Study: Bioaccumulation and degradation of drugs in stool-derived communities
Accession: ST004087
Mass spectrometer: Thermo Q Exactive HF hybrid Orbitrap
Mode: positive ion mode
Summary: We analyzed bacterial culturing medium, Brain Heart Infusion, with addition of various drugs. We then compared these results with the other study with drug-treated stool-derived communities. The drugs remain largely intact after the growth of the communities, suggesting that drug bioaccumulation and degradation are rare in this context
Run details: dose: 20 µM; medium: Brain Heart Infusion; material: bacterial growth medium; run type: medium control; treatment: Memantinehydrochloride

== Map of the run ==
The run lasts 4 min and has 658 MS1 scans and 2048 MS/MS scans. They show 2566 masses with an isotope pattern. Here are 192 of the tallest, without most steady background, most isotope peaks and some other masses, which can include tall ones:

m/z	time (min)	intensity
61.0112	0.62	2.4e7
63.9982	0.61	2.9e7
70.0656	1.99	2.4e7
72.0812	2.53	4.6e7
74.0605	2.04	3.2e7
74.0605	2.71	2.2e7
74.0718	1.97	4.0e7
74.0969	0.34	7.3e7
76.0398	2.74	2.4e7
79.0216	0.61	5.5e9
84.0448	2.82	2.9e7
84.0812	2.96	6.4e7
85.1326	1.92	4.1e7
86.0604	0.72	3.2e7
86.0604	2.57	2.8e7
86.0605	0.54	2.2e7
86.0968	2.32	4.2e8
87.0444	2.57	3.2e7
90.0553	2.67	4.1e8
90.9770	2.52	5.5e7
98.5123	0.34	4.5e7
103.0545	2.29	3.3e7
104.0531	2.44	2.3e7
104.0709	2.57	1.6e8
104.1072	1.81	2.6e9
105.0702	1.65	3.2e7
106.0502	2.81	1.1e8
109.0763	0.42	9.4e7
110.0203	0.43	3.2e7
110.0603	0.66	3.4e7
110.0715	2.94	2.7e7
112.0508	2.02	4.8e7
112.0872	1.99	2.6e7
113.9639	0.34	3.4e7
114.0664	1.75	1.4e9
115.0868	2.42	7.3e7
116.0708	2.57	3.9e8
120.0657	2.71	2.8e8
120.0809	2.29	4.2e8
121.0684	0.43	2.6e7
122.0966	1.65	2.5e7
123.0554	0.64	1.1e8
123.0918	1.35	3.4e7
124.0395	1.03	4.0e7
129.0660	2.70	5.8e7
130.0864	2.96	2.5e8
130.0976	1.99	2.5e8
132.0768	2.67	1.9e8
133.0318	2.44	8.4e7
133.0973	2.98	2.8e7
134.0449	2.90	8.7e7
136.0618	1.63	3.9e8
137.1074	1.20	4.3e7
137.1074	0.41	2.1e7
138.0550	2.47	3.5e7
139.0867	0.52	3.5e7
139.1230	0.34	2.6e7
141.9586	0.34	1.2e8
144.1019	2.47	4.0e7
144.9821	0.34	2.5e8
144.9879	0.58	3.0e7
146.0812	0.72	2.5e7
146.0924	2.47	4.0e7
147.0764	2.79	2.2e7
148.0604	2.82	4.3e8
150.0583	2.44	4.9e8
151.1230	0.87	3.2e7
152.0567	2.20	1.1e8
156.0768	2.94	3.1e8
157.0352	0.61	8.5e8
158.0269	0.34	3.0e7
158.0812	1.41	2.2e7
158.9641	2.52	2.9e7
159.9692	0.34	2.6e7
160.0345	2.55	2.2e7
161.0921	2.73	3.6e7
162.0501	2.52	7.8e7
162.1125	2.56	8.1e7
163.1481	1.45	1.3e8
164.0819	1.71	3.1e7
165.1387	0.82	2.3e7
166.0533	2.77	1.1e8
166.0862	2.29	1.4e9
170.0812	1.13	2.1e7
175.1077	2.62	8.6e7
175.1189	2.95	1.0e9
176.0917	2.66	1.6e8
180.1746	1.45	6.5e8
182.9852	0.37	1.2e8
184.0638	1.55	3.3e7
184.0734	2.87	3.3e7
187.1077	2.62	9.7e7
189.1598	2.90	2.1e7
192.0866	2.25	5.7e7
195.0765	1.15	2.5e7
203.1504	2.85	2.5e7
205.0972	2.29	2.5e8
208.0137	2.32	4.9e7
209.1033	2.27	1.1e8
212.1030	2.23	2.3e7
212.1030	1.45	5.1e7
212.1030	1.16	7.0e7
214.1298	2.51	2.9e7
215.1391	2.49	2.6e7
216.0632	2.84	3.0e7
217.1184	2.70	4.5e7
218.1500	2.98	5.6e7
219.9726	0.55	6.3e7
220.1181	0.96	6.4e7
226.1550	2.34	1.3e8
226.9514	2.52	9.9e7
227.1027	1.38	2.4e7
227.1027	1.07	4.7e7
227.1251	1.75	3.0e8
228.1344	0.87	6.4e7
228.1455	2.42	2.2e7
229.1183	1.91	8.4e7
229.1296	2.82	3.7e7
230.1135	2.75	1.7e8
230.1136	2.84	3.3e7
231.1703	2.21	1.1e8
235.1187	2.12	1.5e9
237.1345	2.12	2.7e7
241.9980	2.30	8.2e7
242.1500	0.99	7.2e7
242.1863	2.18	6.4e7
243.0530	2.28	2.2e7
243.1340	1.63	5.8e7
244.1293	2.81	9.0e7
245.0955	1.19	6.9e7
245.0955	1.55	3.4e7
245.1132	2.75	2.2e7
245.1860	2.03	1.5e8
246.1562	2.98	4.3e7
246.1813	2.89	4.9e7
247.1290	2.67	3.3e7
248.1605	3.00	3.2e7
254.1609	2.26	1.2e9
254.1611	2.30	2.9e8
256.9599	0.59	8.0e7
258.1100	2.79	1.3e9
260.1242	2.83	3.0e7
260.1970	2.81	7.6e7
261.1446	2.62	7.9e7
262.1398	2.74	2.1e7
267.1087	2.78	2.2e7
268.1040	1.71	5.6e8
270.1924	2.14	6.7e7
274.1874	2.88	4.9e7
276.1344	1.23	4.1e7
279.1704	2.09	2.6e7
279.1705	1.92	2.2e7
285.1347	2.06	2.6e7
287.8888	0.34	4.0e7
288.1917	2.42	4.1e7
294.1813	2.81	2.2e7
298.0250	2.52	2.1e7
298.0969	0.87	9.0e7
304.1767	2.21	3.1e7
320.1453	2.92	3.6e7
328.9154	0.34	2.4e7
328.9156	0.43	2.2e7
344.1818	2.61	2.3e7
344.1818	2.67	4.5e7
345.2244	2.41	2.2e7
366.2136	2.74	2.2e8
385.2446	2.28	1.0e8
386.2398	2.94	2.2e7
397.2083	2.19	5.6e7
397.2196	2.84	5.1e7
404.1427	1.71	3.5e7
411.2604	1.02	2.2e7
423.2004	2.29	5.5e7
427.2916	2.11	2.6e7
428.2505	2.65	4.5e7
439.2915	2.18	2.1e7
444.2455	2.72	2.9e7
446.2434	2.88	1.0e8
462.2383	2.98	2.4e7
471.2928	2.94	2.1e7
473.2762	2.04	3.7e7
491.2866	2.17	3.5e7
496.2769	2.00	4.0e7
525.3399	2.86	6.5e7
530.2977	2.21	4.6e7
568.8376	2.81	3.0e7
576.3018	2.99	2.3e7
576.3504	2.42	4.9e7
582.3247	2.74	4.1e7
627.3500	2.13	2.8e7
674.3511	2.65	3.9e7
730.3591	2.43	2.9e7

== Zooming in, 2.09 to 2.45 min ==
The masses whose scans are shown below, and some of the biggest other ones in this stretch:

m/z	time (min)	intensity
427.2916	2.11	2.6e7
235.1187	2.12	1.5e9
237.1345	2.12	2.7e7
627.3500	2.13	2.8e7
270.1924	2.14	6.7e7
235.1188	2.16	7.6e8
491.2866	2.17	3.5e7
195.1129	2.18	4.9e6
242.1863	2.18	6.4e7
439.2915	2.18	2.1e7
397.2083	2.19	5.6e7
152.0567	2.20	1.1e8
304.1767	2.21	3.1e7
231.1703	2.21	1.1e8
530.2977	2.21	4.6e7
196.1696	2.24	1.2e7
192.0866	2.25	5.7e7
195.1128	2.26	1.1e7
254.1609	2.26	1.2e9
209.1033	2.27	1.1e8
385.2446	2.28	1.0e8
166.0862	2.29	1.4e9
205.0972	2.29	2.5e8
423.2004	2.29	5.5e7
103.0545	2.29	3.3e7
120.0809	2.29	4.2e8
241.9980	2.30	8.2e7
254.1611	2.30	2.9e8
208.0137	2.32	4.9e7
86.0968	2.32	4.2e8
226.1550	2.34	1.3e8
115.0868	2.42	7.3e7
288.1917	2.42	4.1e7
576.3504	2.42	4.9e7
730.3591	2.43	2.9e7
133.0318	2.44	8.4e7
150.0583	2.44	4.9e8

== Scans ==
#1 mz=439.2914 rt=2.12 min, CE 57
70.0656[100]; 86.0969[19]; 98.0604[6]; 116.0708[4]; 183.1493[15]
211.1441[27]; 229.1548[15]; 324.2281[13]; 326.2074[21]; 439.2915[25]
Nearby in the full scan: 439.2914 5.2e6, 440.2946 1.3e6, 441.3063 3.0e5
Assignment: Ion C22H39N4O5+, likely [M+H]+ of C22H38N4O5; structure open. Estimated probability 0.99.
Assigned peaks: 439.2915 precursor; 326.2074 C16H28N3O4+; 324.2281 C17H30N3O3+; 229.1548 C11H21N2O3+; 211.1441 C11H19N2O2+; 183.1493 C10H19N2O+; 116.0708 C5H10NO2+; 98.0604 C5H8NO+; 86.0969 C5H12N+; 70.0656 C4H8N+
Possible structures for C22H38N4O5 [M+H]+ (probability): CC(C)CC(N)C(=O)N1CCCC1C(=O)N1CCCC1C(=O)NC(CC(C)C)C(=O)O: 0.04; CCC(C)C(NC(=O)C1CCCN1C(=O)C1CCCN1C(=O)C(N)CC(C)C)C(=O)O (in silico): 0.04; CCC(C)C(N)C(=O)N1CCCC1C(=O)N1CCCC1C(=O)NC(C(=O)O)C(C)CC (in silico): 0.03; CCC(C)C(N)C(=O)N1CCCC1C(=O)N1CCCC1C(=O)NC(CC(C)C)C(=O)O (in silico): 0.03; other: 0.86

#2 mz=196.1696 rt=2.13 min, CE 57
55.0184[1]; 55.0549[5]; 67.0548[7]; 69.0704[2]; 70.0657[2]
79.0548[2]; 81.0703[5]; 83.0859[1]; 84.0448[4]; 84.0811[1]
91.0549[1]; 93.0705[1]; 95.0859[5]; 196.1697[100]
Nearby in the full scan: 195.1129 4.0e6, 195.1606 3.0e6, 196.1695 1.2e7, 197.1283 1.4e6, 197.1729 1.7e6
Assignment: Ion C12H22NO+, likely [M+H]+ of C12H21NO; structure open. Estimated probability 0.74.
Assigned peaks: 196.1697 precursor; 95.0859 C7H11+; 93.0705 C7H9+; 91.0549 C7H7+; 84.0811 C5H10N+; 84.0448 C4H6NO+; 83.0859 C6H11+; 81.0703 C6H9+; 79.0548 C6H7+; 70.0657 C4H8N+; 69.0704 C5H9+; 67.0548 C5H7+; 55.0549 C4H7+; 55.0184 C3H3O+
Possible structures for C12H21NO [M+H]+ (probability): 5-[(E)-oct-1-enyl]pyrrolidin-2-one, CCCCCCC=CC1CCC(=O)N1: 0.16; other: 0.84

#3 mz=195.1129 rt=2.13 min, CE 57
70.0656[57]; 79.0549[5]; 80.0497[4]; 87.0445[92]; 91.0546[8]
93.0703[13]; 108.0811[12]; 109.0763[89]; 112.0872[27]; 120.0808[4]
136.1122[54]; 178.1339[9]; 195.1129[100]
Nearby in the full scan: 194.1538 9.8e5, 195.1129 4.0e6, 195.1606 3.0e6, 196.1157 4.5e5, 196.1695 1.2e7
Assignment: Best ion formula, uncertain: C10H15N2O2+. Estimated probability 0.72.
Assigned peaks: 195.1129 precursor; 136.1122 C9H14N+ loss of CHNO2; 120.0808 C8H10N+ loss of C2H5NO2; 109.0763 C6H9N2+ loss of C4H6O2; 108.0811 C7H10N+ loss of C3H5NO2; 93.0703 C7H9+; 91.0546 C7H7+; 87.0445 C4H7O2+; 80.0497 C5H6N+; 79.0549 C6H7+; 70.0656 C4H8N+

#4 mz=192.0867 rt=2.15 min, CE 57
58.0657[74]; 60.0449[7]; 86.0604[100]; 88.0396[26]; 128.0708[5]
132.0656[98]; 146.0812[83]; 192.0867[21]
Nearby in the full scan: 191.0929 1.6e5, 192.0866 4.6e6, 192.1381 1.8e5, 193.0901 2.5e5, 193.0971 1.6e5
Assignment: Ion C7H14NO5+, likely [M+H]+ of C7H13NO5; structure open. Estimated probability 1.00. Class: Carboxylic acids and derivatives.
Assigned peaks: 192.0867 precursor; 146.0812 C6H12NO3+ loss of CH2O2; 132.0656 C5H10NO3+ loss of C2H4O2; 128.0708 C6H10NO2+ loss of CH2O2 + H2O; 88.0396 C3H6NO2+; 86.0604 C4H8NO+; 60.0449 C2H6NO+; 58.0657 C3H8N+
Possible structures for C7H13NO5 [M+H]+ (probability): CC(CC(=O)O)NC(CO)C(=O)O: 0.21; COC(=O)C(C)NC(CO)C(=O)O (in silico): 0.06; other: 0.73

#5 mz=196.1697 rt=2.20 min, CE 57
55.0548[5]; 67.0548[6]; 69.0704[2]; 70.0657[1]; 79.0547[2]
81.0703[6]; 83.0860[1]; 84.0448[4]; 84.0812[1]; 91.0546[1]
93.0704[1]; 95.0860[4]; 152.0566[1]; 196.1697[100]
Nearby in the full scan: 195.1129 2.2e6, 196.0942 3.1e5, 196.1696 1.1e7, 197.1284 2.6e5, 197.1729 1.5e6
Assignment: Ion formula C12H22NO+; adduct and structure open. Estimated probability 1.00.
Assigned peaks: 196.1697 precursor; 95.0860 C7H11+; 93.0704 C7H9+; 91.0546 C7H7+; 84.0812 C5H10N+; 84.0448 C4H6NO+; 83.0860 C6H11+; 81.0703 C6H9+; 79.0547 C6H7+; 70.0657 C4H8N+; 69.0704 C5H9+; 67.0548 C5H7+; 55.0548 C4H7+

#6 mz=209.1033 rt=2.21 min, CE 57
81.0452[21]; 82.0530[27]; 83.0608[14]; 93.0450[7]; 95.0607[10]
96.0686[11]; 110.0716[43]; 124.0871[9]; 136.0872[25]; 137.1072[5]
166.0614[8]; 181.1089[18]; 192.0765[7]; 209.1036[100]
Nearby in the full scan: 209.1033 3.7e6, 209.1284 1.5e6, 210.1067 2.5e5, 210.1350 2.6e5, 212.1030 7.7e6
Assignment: Ion formula C9H13N4O2+; adduct and structure open. Estimated probability 1.00. Class: Carboxylic acids and derivatives. Possibly formed in the source.
Assigned peaks: 209.1036 precursor; 192.0765 C9H10N3O2+ loss of NH3; 181.1089 C8H13N4O+ loss of CO; 166.0614 C7H8N3O2+ loss of C2H5N; 137.1072 C8H13N2+ loss of CN2O2; 136.0872 C7H10N3+ loss of C2H3NO2; 124.0871 C6H10N3+ loss of C3H3NO2; 110.0716 C5H8N3+ loss of C4H5NO2; 95.0607 C5H7N2+; 93.0450 C5H5N2+; 83.0608 C4H7N2+; 81.0452 C4H5N2+

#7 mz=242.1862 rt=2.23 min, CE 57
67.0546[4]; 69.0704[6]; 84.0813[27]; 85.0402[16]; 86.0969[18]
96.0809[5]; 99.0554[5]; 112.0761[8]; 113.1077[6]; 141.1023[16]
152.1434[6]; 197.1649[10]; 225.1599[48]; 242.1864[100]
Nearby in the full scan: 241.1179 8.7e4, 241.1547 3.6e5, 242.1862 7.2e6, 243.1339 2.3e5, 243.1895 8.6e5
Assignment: Ion C12H24N3O2+, likely [M+H]+ of C12H23N3O2; structure open. Estimated probability 0.73.
Assigned peaks: 242.1864 precursor; 225.1599 C12H21N2O2+ loss of NH3; 197.1649 C11H21N2O+ loss of CH3NO; 152.1434 C10H18N+ loss of C2H6N2O2; 141.1023 C7H13N2O+; 113.1077 C6H13N2+; 112.0761 C6H10NO+; 99.0554 C4H7N2O+; 96.0809 C6H10N+; 86.0969 C5H12N+; 85.0402 C3H5N2O+; 84.0813 C5H10N+; 69.0704 C5H9+; 67.0546 C5H7+
Possible structures for C12H23N3O2 [M+H]+ (probability): 3-(4-aminobutyl)-6-(2-methylpropyl)piperazine-2,5-dione, CC(C)CC1NC(=O)C(CCCCN)NC1=O: 0.34; 3-(4-aminobutyl)-6-[(2S)-butan-2-yl]piperazine-2,5-dione, CCC(C)C1NC(=O)C(CCCCN)NC1=O (in silico): 0.12; other: 0.54

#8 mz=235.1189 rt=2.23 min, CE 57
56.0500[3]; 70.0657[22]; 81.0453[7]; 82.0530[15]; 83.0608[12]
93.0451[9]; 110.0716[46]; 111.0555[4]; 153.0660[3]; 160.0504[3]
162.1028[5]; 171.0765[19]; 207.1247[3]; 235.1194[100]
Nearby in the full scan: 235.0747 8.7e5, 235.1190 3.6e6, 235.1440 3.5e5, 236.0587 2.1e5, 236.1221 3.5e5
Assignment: [M+H]+ of Cyclo(his-pro) (C11H14N4O2); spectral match. O=C1NC(Cc2cnc[nH]2)C(=O)N2CCCC12.
Assigned peaks: 235.1194 precursor; 207.1247 C10H15N4O+ loss of CO; 162.1028 C9H12N3+ loss of C2H3NO2; 110.0716 C5H8N3+ histidine immonium; 93.0451 C5H5N2+; 83.0608 C4H7N2+; 81.0453 C4H5N2+; 70.0657 C4H8N+ pyrrolinium (proline/pyrrolidine immonium); 56.0500 C3H6N+

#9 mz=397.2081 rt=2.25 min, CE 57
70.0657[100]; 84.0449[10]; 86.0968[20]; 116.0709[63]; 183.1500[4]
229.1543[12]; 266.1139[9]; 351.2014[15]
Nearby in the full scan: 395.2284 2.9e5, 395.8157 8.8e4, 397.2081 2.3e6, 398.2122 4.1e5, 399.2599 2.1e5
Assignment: Ion formula C18H29N4O6+; adduct and structure open. Estimated probability 1.00.
Assigned peaks: 266.1139 C12H16N3O4+; 229.1543 C11H21N2O3+; 183.1500 C10H19N2O+; 116.0709 C5H10NO2+; 86.0968 C5H12N+; 84.0449 C4H6NO+; 70.0657 C4H8N+

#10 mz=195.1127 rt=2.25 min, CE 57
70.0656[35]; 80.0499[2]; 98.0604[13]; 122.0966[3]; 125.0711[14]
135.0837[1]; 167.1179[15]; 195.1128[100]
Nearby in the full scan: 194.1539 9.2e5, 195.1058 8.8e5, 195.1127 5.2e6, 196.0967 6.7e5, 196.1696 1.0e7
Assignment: Ion formula C10H15N2O2+; adduct and structure open. Estimated probability 1.00. Class: Carboxylic acids and derivatives. Possibly formed in the source.
Assigned peaks: 195.1128 precursor; 167.1179 C9H15N2O+ loss of CO; 125.0711 C6H9N2O+ loss of C4H6O; 122.0966 C8H12N+ loss of C2H3NO2; 98.0604 C5H8NO+ loss of C5H7NO; 80.0499 C5H6N+; 70.0656 C4H8N+

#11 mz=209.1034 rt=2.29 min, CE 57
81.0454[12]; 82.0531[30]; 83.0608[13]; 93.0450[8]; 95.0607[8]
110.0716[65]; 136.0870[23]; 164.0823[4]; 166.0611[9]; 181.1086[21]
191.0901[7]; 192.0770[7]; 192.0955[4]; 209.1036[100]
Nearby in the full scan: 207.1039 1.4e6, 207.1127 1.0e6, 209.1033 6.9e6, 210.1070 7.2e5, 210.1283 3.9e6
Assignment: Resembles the [M+H]+ spectrum of Cyclo(his-pro) (O=C1NC(Cc2cnc[nH]2)C(=O)N2CCCC12, m/z 235.1190); the precursor differs by -C2H2. That gives C9H12N4O2 ([M+H]+). Most simply C2H2 fewer, position undetermined. The link is tentative.
Assigned peaks: 209.1036 precursor; 181.1086 C8H13N4O+ loss of CO; 166.0611 C7H8N3O2+ loss of C2H5N; 164.0823 C8H10N3O+ loss of CH3NO; 136.0870 C7H10N3+ loss of C2H3NO2; 110.0716 C5H8N3+ loss of C4H5NO2; 95.0607 C5H7N2+; 93.0450 C5H5N2+; 83.0608 C4H7N2+; 81.0454 C4H5N2+

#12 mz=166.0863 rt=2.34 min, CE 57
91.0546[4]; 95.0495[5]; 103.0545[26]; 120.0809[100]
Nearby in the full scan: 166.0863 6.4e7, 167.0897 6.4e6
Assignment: Putatively Phenylalanine (C9H11NO2, [M+H]+): NC(Cc1ccccc1)C(=O)O.
Assigned peaks: 120.0809 C8H10N+ loss of CH2O2; 103.0545 C8H7+ loss of CH5NO2; 95.0495 C6H7O+ loss of C3H5NO; 91.0546 C7H7+ loss of C2H5NO2

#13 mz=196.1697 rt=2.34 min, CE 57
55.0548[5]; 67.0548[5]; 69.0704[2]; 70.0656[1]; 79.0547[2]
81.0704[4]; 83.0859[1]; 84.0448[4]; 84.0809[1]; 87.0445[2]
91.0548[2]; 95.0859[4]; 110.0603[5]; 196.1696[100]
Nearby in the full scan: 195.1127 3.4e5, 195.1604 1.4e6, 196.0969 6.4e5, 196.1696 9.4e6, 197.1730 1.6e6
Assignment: Ion formula C12H22NO+; adduct and structure open. Estimated probability 0.99.
Assigned peaks: 196.1696 precursor; 110.0603 C6H8NO+ loss of C6H14; 95.0859 C7H11+; 91.0548 C7H7+; 84.0809 C5H10N+; 84.0448 C4H6NO+; 83.0859 C6H11+; 81.0704 C6H9+; 79.0547 C6H7+; 70.0656 C4H8N+; 69.0704 C5H9+; 67.0548 C5H7+; 55.0548 C4H7+

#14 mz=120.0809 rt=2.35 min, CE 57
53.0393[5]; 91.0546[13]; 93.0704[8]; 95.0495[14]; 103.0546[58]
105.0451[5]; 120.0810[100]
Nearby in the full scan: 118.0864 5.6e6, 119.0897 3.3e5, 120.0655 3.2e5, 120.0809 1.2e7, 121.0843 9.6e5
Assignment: Appears at about the same time as scan 12, which has this ion among its fragments, so it may be a piece broken off in the ion source. Going by this scan only: Ion formula C8H10N+; adduct and structure open. Possibly formed in the source. Estimated probability 1.00.
Assigned peaks: 120.0810 precursor; 103.0546 C8H7+ loss of NH3; 93.0704 C7H9+ loss of HCN; 91.0546 C7H7+ loss of CH3N; 53.0393 C4H5+ loss of C4H5N

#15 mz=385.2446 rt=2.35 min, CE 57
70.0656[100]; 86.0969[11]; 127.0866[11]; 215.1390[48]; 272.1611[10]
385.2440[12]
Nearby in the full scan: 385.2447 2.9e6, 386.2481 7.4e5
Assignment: Ion C18H33N4O5+, likely [M+H]+ of C18H32N4O5; structure open. Estimated probability 0.96.
Assigned peaks: 385.2440 precursor; 272.1611 C12H22N3O4+; 215.1390 C10H19N2O3+; 127.0866 C6H11N2O+; 86.0969 C5H12N+; 70.0656 C4H8N+

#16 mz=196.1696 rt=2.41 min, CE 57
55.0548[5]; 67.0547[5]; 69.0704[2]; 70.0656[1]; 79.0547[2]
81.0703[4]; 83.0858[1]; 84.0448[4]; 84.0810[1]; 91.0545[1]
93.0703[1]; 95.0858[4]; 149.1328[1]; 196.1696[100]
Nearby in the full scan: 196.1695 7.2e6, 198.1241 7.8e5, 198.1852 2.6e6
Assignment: Ion C12H22NO+, likely [M+H]+ of C12H21NO; structure open. Estimated probability 0.75.
Assigned peaks: 196.1696 precursor; 149.1328 C11H17+ loss of CH5NO; 95.0858 C7H11+; 93.0703 C7H9+; 91.0545 C7H7+; 84.0810 C5H10N+; 84.0448 C4H6NO+; 83.0858 C6H11+; 81.0703 C6H9+; 79.0547 C6H7+; 70.0656 C4H8N+; 69.0704 C5H9+; 67.0547 C5H7+; 55.0548 C4H7+
Possible structures for C12H21NO [M+H]+ (probability): 5-[(E)-oct-1-enyl]pyrrolidin-2-one, CCCCCCC=CC1CCC(=O)N1: 0.16; other: 0.84

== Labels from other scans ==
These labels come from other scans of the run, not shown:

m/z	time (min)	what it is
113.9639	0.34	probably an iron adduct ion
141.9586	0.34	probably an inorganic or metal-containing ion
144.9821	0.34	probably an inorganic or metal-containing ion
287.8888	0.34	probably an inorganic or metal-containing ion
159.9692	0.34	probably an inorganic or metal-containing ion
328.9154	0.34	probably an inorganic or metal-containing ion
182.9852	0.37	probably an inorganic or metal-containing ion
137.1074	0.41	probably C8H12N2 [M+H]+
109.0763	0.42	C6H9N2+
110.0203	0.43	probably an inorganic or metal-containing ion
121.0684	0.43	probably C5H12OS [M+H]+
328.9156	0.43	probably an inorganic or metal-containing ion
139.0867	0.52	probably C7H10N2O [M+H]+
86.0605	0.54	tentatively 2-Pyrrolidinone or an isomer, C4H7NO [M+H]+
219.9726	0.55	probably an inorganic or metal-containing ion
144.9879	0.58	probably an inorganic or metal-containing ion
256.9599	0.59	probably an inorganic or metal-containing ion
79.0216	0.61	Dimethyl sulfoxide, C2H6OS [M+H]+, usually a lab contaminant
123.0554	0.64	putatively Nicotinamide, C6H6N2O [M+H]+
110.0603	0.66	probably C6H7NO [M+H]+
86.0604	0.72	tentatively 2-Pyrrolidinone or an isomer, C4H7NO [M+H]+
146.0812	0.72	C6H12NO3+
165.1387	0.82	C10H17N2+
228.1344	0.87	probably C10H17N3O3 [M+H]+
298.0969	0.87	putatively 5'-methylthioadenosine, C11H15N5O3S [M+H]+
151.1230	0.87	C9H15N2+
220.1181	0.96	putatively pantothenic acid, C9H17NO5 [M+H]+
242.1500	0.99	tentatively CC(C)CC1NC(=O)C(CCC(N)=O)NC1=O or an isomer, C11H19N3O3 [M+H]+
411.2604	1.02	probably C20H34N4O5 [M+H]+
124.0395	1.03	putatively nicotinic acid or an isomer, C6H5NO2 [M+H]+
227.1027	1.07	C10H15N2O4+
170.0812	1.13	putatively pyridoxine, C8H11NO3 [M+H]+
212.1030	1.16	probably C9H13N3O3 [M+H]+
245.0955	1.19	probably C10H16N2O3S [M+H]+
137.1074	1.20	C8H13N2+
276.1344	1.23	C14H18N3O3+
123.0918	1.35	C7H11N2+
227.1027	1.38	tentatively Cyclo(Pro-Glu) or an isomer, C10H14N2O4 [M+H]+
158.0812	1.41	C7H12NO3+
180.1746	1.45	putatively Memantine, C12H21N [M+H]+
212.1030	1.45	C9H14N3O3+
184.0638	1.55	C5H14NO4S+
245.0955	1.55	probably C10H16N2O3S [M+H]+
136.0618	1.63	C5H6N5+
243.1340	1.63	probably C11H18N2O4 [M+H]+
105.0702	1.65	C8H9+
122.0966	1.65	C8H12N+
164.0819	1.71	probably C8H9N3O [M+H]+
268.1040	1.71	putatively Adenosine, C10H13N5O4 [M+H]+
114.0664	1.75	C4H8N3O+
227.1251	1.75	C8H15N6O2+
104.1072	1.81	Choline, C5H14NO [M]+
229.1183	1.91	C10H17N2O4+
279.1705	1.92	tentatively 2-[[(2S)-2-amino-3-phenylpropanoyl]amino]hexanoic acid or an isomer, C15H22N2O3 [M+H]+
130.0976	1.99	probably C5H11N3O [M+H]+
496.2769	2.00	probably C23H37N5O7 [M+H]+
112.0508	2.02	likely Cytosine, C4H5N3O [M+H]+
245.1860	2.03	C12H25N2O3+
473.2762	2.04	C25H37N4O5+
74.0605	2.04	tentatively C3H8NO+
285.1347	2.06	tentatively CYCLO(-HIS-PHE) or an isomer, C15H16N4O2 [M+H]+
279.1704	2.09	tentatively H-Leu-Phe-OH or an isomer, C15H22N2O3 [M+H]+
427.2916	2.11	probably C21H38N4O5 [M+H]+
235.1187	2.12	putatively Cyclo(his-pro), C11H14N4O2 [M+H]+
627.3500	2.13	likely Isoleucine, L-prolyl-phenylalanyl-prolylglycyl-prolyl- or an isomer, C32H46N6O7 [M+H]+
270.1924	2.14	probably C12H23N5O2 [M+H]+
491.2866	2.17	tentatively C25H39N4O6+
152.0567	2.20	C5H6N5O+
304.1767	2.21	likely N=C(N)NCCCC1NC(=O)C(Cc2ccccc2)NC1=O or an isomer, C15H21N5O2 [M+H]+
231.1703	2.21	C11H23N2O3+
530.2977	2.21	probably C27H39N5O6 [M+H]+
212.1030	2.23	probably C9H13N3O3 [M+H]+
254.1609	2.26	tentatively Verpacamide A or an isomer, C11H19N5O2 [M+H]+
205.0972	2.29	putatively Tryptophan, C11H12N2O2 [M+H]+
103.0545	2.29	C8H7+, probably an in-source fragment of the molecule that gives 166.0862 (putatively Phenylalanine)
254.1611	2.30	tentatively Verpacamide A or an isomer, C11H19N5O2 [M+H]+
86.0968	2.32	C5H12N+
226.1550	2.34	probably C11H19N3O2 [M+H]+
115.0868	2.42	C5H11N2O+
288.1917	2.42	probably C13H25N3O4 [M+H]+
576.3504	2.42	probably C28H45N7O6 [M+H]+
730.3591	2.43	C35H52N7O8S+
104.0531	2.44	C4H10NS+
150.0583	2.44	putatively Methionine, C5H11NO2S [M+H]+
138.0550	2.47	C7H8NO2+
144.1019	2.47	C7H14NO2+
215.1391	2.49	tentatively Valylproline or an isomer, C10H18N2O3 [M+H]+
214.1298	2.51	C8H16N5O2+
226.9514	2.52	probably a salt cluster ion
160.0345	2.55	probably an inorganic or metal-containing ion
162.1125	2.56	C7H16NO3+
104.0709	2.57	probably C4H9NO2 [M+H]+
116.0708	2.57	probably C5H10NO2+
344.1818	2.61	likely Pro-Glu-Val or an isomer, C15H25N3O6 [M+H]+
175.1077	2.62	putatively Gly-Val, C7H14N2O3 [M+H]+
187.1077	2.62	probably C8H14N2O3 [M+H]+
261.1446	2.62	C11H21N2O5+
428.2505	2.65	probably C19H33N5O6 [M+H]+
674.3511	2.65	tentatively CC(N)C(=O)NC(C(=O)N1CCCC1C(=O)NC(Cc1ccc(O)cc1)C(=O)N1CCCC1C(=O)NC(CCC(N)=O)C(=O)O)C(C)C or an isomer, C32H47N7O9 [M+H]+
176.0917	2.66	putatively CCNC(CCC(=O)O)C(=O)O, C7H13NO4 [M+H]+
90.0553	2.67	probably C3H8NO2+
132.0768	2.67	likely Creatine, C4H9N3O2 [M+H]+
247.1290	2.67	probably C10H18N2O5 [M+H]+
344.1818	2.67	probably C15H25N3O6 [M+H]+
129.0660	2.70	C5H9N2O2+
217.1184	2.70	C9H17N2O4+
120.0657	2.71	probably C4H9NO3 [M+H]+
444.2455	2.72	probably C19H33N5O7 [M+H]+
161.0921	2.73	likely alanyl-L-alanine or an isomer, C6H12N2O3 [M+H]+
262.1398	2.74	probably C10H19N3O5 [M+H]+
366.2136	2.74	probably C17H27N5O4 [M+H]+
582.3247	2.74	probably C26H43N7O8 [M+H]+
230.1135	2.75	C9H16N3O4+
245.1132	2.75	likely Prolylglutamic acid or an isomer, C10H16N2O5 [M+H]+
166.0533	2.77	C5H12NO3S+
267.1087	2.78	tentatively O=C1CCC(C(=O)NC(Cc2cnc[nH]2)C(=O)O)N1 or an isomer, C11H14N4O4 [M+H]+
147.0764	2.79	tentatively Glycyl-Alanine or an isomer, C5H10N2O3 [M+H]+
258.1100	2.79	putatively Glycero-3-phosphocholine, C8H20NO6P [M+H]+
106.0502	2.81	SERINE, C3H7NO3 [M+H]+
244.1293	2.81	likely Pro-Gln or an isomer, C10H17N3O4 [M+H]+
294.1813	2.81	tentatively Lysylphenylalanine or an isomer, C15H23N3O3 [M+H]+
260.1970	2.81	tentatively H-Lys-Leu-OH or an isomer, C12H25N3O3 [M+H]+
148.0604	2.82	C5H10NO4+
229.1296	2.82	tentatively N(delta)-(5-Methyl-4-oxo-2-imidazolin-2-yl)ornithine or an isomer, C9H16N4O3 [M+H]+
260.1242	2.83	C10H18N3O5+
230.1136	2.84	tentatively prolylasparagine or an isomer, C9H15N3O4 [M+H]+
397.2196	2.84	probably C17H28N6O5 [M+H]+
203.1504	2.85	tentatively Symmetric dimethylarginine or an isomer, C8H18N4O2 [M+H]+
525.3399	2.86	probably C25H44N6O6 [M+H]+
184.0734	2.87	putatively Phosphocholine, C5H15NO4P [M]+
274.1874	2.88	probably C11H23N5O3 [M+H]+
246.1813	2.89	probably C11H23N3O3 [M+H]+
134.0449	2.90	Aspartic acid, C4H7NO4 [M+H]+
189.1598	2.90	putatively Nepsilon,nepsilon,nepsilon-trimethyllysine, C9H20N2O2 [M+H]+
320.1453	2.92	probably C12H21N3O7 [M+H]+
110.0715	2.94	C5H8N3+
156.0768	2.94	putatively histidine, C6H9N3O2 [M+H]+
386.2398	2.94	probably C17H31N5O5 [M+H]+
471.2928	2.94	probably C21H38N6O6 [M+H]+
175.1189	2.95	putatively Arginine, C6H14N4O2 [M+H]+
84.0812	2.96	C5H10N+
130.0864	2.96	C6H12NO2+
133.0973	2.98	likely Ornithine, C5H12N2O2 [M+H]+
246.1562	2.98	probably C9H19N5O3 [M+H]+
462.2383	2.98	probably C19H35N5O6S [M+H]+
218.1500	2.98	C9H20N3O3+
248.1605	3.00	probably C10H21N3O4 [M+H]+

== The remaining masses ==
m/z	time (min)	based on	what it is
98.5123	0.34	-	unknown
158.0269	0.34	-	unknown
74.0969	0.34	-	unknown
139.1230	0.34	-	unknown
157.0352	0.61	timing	probably [2M+H]+ of the molecule that gives 79.0216 (Dimethyl sulfoxide), usually a lab contaminant
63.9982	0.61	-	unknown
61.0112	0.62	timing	probably [M+H-H2O]+ of the molecule that gives 79.0216 (Dimethyl sulfoxide), usually a lab contaminant
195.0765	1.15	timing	probably [M+H-NH3]+ of the molecule that gives 212.1030 (C9H13N3O3)
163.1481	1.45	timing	probably [M+H-NH3]+ of the molecule that gives 180.1746 (putatively Memantine)
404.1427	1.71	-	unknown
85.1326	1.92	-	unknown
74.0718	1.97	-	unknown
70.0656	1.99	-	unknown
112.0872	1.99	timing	probably [M+H-H2O]+ of the molecule that gives 130.0976 (C5H11N3O)
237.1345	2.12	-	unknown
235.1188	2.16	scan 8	putatively Cyclo(his-pro), C11H14N4O2 [M+H]+
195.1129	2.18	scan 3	tentatively C10H15N2O2+
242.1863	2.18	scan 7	probably C12H23N3O2 [M+H]+
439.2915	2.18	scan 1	probably C22H38N4O5 [M+H]+
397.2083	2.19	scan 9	C18H29N4O6+
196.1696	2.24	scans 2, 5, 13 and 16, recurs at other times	probably C12H21NO [M+H]+ (perhaps background, or a peak's tail)
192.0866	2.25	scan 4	probably C7H13NO5 [M+H]+
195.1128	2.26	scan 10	C10H15N2O2+
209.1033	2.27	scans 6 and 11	probably C9H12N4O2 [M+H]+
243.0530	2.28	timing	probably [M+K]+ of the molecule that gives 205.0972 (putatively Tryptophan)
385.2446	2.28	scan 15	probably C18H32N4O5 [M+H]+
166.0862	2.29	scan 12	putatively Phenylalanine, C9H11NO2 [M+H]+
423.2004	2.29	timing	probably [M+K]+ of the molecule that gives 385.2446 (C18H32N4O5)
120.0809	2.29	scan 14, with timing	C8H10N+, probably an in-source fragment of the molecule that gives 166.0862 (putatively Phenylalanine)
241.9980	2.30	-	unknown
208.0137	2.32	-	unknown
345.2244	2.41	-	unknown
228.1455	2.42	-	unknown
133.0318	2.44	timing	probably [M+H-NH3]+ of the molecule that gives 150.0583 (putatively Methionine)
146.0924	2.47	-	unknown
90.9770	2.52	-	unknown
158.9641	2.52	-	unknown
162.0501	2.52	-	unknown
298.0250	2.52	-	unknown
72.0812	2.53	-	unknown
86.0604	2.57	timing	probably [M+H-H2O]+ of the molecule that gives 104.0709 (C4H9NO2)
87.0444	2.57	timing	probably [M+H-NH3]+ of the molecule that gives 104.0709 (C4H9NO2)
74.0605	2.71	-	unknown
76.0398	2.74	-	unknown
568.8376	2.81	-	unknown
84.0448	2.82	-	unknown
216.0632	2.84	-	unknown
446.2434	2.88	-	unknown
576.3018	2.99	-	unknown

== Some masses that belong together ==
- At 0.61 min, 3 masses probably come from one molecule, Dimethyl sulfoxide (C2H6OS), usually a lab contaminant: 79.0216 [M+H]+, 61.0112 [M+H-H2O]+ and 157.0352 [2M+H]+.
- At 1.16 min, 2 masses probably come from one molecule, C9H13N3O3: 212.1030 [M+H]+ and 195.0765 [M+H-NH3]+.
- At 1.45 min, 2 masses probably come from one molecule, putatively Memantine (C12H21N): 180.1746 [M+H]+ and 163.1481 [M+H-NH3]+.
- At 1.99 min, 2 masses probably come from one molecule, C5H11N3O: 130.0976 [M+H]+ and 112.0872 [M+H-H2O]+.
- At 2.28 min, 2 masses probably come from one molecule, C18H32N4O5: 385.2446 [M+H]+ and 423.2004 [M+K]+.
- At 2.29 min, 3 masses probably come from one molecule, putatively Phenylalanine (C9H11NO2): 166.0862 [M+H]+, 103.0545 fragment and 120.0809 fragment.
- At 2.29 min, 2 masses probably come from one molecule, putatively Tryptophan (C11H12N2O2): 205.0972 [M+H]+ and 243.0530 [M+K]+.
- At 2.44 min, 2 masses probably come from one molecule, putatively Methionine (C5H11NO2S): 150.0583 [M+H]+ and 133.0318 [M+H-NH3]+.
- At 2.57 min, 3 masses probably come from one molecule, C4H9NO2: 104.0709 [M+H]+, 86.0604 [M+H-H2O]+ and 87.0444 [M+H-NH3]+.